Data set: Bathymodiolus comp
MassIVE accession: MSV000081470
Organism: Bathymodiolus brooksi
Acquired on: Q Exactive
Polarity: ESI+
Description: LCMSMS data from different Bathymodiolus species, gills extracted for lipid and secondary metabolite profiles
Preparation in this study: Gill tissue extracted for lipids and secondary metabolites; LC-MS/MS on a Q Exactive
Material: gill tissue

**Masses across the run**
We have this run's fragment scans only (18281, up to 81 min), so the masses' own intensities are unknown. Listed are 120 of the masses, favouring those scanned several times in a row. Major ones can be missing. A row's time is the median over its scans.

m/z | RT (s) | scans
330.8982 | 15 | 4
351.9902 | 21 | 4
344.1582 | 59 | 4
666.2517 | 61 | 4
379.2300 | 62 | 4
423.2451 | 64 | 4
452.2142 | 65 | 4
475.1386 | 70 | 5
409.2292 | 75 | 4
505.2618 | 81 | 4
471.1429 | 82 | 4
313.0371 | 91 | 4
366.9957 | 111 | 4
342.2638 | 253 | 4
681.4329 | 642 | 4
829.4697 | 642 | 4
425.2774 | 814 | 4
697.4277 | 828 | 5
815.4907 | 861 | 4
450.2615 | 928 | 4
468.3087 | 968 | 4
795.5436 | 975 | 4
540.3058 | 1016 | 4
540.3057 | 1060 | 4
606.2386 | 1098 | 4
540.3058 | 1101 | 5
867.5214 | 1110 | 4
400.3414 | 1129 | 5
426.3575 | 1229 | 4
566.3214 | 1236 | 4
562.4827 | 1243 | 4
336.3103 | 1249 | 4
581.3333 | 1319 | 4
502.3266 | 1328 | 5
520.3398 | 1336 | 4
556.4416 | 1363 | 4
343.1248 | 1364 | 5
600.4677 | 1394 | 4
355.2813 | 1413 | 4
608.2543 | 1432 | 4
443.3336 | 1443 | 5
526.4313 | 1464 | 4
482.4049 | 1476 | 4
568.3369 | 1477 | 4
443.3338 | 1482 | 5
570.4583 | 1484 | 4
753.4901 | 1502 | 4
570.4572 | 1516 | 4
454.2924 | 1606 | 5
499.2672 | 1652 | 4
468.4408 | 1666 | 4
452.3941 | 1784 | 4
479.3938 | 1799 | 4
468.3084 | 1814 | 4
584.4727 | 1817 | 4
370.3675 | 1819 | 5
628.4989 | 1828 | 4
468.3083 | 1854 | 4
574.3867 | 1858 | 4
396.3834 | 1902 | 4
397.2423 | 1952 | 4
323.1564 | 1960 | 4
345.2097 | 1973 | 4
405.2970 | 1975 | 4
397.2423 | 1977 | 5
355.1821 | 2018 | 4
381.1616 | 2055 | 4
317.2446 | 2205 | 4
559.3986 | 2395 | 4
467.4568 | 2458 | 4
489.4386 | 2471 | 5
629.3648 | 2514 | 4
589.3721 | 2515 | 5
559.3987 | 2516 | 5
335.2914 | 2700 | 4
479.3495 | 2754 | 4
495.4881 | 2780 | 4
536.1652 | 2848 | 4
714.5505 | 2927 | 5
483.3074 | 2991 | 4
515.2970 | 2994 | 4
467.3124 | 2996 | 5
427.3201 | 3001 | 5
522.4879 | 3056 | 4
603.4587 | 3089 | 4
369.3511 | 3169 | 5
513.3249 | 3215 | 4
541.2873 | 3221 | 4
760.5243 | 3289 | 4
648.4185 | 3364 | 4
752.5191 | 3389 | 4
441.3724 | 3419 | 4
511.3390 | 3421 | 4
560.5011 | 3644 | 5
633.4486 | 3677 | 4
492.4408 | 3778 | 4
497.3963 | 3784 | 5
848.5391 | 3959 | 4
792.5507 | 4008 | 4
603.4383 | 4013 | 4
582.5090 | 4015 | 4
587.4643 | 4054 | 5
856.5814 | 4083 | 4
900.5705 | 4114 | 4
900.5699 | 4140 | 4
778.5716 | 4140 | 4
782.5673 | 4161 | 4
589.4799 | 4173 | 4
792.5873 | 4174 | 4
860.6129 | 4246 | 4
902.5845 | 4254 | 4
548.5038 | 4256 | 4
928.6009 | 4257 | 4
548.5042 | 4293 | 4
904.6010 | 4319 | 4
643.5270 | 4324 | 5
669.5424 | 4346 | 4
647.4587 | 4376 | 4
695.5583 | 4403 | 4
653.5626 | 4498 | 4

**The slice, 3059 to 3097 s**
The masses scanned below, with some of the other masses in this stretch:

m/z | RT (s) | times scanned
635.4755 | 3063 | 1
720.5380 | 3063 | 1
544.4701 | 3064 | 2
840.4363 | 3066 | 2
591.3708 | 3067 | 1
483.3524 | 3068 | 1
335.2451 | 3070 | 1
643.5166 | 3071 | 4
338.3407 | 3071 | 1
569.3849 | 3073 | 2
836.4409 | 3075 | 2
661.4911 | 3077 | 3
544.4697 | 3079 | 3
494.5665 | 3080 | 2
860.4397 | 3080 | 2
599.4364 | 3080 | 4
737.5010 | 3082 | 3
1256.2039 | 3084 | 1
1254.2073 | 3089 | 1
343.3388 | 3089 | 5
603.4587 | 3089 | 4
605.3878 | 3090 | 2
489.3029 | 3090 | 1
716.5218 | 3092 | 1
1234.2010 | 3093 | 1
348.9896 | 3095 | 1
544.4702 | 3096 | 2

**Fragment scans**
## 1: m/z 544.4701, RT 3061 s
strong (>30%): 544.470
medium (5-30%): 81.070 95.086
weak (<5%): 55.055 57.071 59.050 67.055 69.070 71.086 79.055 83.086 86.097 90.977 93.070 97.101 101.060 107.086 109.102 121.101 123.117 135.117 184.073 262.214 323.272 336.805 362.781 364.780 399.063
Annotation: Tentatively the lipid Cer 33:2;O2 (C33H63NO3, [M+Na]+). (p = 0.57).
Fragment ions:
  m/z 55.055 C4H7+
  m/z 57.071 C4H9+
  m/z 59.050 C3H7O+
  m/z 67.055 C5H7+
  m/z 69.070 C5H9+
  m/z 71.086 C5H11+
  m/z 79.055 C6H7+
  m/z 81.070 C6H9+
  m/z 83.086 C6H11+
  m/z 86.097 C5H12N+
  m/z 93.070 C7H9+
  m/z 95.086 C7H11+
  m/z 97.101 C7H13+
  m/z 101.060 C5H9O2+
  m/z 107.086 C8H11+
  m/z 109.102 C8H13+
  m/z 121.101 C9H13+
  m/z 123.117 C9H15+
  m/z 135.117 C10H15+
  m/z 262.214 C15H29NNaO+
  m/z 544.470 precursor

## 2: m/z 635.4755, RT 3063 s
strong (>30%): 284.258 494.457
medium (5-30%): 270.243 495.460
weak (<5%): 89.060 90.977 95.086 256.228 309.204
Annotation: Likely the lipid PE-Cer 31:1;O3 (C33H67N2O7P, [M+H]+). (p = 0.73).
Fragment ions:
  m/z 270.243 C16H32NO2+
  m/z 494.457 C31H60NO3+ (C2H8NO4P lost)

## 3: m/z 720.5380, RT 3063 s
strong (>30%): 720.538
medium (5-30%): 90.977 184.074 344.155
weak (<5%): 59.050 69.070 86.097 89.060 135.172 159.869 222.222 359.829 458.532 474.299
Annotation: Small ions: 89.060 C4H9O2+, 86.097 C5H12N+, 69.070 C5H9+.

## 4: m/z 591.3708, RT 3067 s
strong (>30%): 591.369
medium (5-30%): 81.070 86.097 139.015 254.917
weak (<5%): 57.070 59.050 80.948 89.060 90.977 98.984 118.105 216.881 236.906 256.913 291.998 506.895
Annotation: Small ions: 89.060 C4H9O2+, 86.097 C5H12N+, 81.070 C6H9+, 59.050 C3H7O+, 57.070 C4H9+.

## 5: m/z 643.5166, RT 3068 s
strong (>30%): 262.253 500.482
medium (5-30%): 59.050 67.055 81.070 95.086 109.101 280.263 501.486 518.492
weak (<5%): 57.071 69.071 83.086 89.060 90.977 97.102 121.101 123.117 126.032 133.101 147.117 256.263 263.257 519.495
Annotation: [M+H]+ of C36H71N2O5P; a weak lead is CCCCCCCCCC=CCCC=CC(O)C(COP(=O)(O)CCN)NC(=O)CCCCCCCCCCCCCCC or something close to it.

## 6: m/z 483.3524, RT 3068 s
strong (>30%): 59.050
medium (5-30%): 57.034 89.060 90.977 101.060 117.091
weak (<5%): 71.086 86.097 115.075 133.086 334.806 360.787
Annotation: [M+H]+ of C24H50O9; probably PPG (8), CC(O)COC(C)COC(C)COC(C)COC(C)COC(C)COC(C)COC(C)CO or a near isomer. (p = 0.79). Likely class: Organooxygen compounds.
Ranked candidates for C24H50O9 [M+H]+:
  PPG (8), CC(O)COC(C)COC(C)COC(C)COC(C)COC(C)COC(C)COC(C)CO: 21%
  CC(O)COC(C)COC(C)COC(C)COCC(C)OCC(C)OCC(C)OCC(C)O: 13%
  none of these: 66%
Fragment ions:
  m/z 57.034 C3H5O+
  m/z 59.050 C3H7O+
  m/z 89.060 C4H9O2+
  m/z 101.060 C5H9O2+
  m/z 117.091 C6H13O2+

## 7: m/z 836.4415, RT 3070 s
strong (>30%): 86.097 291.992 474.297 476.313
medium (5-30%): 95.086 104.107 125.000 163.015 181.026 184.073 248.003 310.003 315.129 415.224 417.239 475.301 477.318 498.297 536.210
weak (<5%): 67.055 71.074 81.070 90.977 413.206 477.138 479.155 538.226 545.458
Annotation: Small ions: 104.107 C5H14NO+, 95.086 C7H11+, 86.097 C5H12N+.

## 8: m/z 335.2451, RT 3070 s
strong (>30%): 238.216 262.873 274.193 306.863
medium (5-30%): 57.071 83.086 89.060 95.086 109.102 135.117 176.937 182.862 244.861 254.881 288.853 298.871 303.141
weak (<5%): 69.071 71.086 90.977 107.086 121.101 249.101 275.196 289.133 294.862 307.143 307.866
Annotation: Small ions: 135.117 C10H15+, 109.102 C8H13+, 95.086 C7H11+, 89.060 C4H9O2+, 83.086 C6H11+.

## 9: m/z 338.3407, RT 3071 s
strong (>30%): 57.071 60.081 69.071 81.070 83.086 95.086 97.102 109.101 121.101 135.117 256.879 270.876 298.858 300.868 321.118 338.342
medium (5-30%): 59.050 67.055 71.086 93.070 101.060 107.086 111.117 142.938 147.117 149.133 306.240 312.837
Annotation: Composition C22H44NO+; not identified further. (p = 0.99).
Fragment ions:
  m/z 57.071 C4H9+
  m/z 59.050 C3H7O+
  m/z 60.081 C3H10N+
  m/z 67.055 C5H7+
  m/z 69.071 C5H9+
  m/z 71.086 C5H11+
  m/z 81.070 C6H9+
  m/z 83.086 C6H11+
  m/z 93.070 C7H9+
  m/z 95.086 C7H11+
  m/z 97.102 C7H13+
  m/z 107.086 C8H11+
  m/z 109.101 C8H13+
  m/z 111.117 C8H15+
  m/z 121.101 C9H13+
  m/z 135.117 C10H15+
  m/z 147.117 C11H15+
  m/z 149.133 C11H17+
  m/z 338.342 precursor

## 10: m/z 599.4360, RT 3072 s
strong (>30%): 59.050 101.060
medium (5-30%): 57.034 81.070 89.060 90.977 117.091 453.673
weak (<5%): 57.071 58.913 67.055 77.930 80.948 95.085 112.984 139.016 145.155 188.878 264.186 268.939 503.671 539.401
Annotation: [M+H]+ of C30H62O11; a weak lead is CC(O)COC(C)COC(C)COC(C)COC(C)COCC(C)OCC(C)OCC(C)OCC(C)OCC(C)O or something close to it. (p = 0.52). Likely class: Organooxygen compounds.
Fragment ions:
  m/z 57.034 C3H5O+
  m/z 59.050 C3H7O+
  m/z 81.070 C6H9+
  m/z 89.060 C4H9O2+
  m/z 95.085 C7H11+
  m/z 101.060 C5H9O2+
  m/z 117.091 C6H13O2+

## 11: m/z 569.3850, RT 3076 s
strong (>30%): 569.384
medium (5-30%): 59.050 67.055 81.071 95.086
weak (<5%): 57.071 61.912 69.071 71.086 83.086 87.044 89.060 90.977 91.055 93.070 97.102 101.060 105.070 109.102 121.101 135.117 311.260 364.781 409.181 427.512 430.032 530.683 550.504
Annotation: Small ions: 135.117 C10H15+, 121.101 C9H13+, 109.102 C8H13+, 105.070 C8H9+, 101.060 C5H9O2+, 97.102 C7H13+, 95.086 C7H11+, 93.070 C7H9+, 91.055 C7H7+, 89.060 C4H9O2+, 87.044 C4H7O2+, 83.086 C6H11+, 81.071 C6H9+, 71.086 C5H11+, 69.071 C5H9+, 67.055 C5H7+, 57.071 C4H9+.

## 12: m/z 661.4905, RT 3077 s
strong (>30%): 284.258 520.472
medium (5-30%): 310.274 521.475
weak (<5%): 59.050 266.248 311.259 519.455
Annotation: Ion C35H70N2O7P+, likely [M+H]+ of C35H69N2O7P; structure open. (p = 0.84).
Fragment ions:
  m/z 310.274 C19H36NO2+
  m/z 520.472 C33H62NO3+ (C2H8NO4P lost)

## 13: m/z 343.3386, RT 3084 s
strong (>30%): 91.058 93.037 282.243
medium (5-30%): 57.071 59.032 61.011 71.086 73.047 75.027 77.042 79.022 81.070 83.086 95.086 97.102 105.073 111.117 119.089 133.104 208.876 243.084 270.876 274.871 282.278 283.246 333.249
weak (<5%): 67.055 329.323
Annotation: Small ions: 111.117 C8H15+, 97.102 C7H13+, 95.086 C7H11+, 83.086 C6H11+, 81.070 C6H9+, 71.086 C5H11+.

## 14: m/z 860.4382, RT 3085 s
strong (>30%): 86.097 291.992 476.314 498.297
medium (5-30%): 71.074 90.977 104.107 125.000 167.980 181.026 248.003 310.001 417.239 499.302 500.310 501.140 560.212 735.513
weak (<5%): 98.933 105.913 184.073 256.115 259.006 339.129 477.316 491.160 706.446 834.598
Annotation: Small ions: 104.107 C5H14NO+, 86.097 C5H12N+.

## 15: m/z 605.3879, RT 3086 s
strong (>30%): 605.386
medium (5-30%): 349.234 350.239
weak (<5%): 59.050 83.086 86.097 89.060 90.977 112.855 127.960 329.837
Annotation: Small ions: 89.060 C4H9O2+, 86.097 C5H12N+, 83.086 C6H11+, 59.050 C3H7O+.

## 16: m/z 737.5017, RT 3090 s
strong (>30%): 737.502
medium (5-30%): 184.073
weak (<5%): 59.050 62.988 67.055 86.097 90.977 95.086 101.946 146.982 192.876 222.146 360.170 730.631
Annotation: Small ions: 95.086 C7H11+, 86.097 C5H12N+, 59.050 C3H7O+.

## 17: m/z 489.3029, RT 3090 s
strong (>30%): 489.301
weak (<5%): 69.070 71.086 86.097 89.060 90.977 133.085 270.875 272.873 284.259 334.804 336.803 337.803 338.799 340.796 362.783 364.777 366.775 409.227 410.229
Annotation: Small ions: 89.060 C4H9O2+, 86.097 C5H12N+, 71.086 C5H11+, 69.070 C5H9+.

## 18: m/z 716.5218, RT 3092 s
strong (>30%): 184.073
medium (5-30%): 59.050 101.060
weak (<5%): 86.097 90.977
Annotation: Composition C39H75NO8P+; not identified further. (p = 0.97). Likely class: Glycerophospholipids.
Fragment ions:
  m/z 59.050 C3H7O+
  m/z 86.097 C5H12N+
  m/z 101.060 C5H9O2+
  m/z 184.073 C5H15NO4P+

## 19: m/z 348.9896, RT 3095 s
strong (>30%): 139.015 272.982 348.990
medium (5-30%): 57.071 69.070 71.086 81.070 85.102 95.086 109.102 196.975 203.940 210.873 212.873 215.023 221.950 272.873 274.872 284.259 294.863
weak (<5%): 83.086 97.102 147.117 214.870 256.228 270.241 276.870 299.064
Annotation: Composition C9H18Cl3NaO4P+; not identified further.

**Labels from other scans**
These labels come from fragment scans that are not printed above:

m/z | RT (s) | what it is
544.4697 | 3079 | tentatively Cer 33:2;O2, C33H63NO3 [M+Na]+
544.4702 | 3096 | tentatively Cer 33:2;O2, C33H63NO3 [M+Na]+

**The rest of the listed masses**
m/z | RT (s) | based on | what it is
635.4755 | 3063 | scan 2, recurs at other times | likely PE-Cer 31:1;O3, C33H67N2O7P [M+H]+ (perhaps background, or a peak's tail)
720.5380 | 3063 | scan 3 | not assigned
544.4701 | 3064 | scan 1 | tentatively Cer 33:2;O2, C33H63NO3 [M+Na]+
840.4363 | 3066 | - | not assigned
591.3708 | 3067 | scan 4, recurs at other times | not assigned (perhaps background, or a peak's tail)
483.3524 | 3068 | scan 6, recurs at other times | likely PPG (8) or an isomer, C24H50O9 [M+H]+, usually a lab contaminant (perhaps background, or a peak's tail)
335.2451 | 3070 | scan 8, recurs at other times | not assigned (perhaps background, or a peak's tail)
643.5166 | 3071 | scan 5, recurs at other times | tentatively CCCCCCCCCC=CCCC=CC(O)C(COP(=O)(O)CCN)NC(=O)CCCCCCCCCCCCCCC or an isomer, C36H71N2O5P [M+H]+ (perhaps background, or a peak's tail)
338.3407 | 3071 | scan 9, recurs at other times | C22H44NO+ (perhaps background, or a peak's tail)
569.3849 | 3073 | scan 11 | not assigned
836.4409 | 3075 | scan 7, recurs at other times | not assigned (perhaps background, or a peak's tail)
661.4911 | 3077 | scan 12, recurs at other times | probably C35H69N2O7P [M+H]+ (perhaps background, or a peak's tail)
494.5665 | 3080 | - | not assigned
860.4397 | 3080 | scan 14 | not assigned
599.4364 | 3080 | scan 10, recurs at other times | tentatively CC(O)COC(C)COC(C)COC(C)COC(C)COCC(C)OCC(C)OCC(C)OCC(C)OCC(C)O or an isomer, C30H62O11 [M+H]+, usually a lab contaminant (perhaps background, or a peak's tail)
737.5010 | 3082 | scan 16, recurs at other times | not assigned (perhaps background, or a peak's tail)
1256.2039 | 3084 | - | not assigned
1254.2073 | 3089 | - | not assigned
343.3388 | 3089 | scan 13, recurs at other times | not assigned (perhaps background, or a peak's tail)
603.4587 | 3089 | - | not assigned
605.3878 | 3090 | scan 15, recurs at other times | not assigned (perhaps background, or a peak's tail)
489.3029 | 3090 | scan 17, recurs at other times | not assigned (perhaps background, or a peak's tail)
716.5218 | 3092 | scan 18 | C39H75NO8P+
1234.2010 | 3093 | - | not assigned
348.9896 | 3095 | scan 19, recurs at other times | probably C9H18Cl3NaO4P+ (perhaps background, or a peak's tail)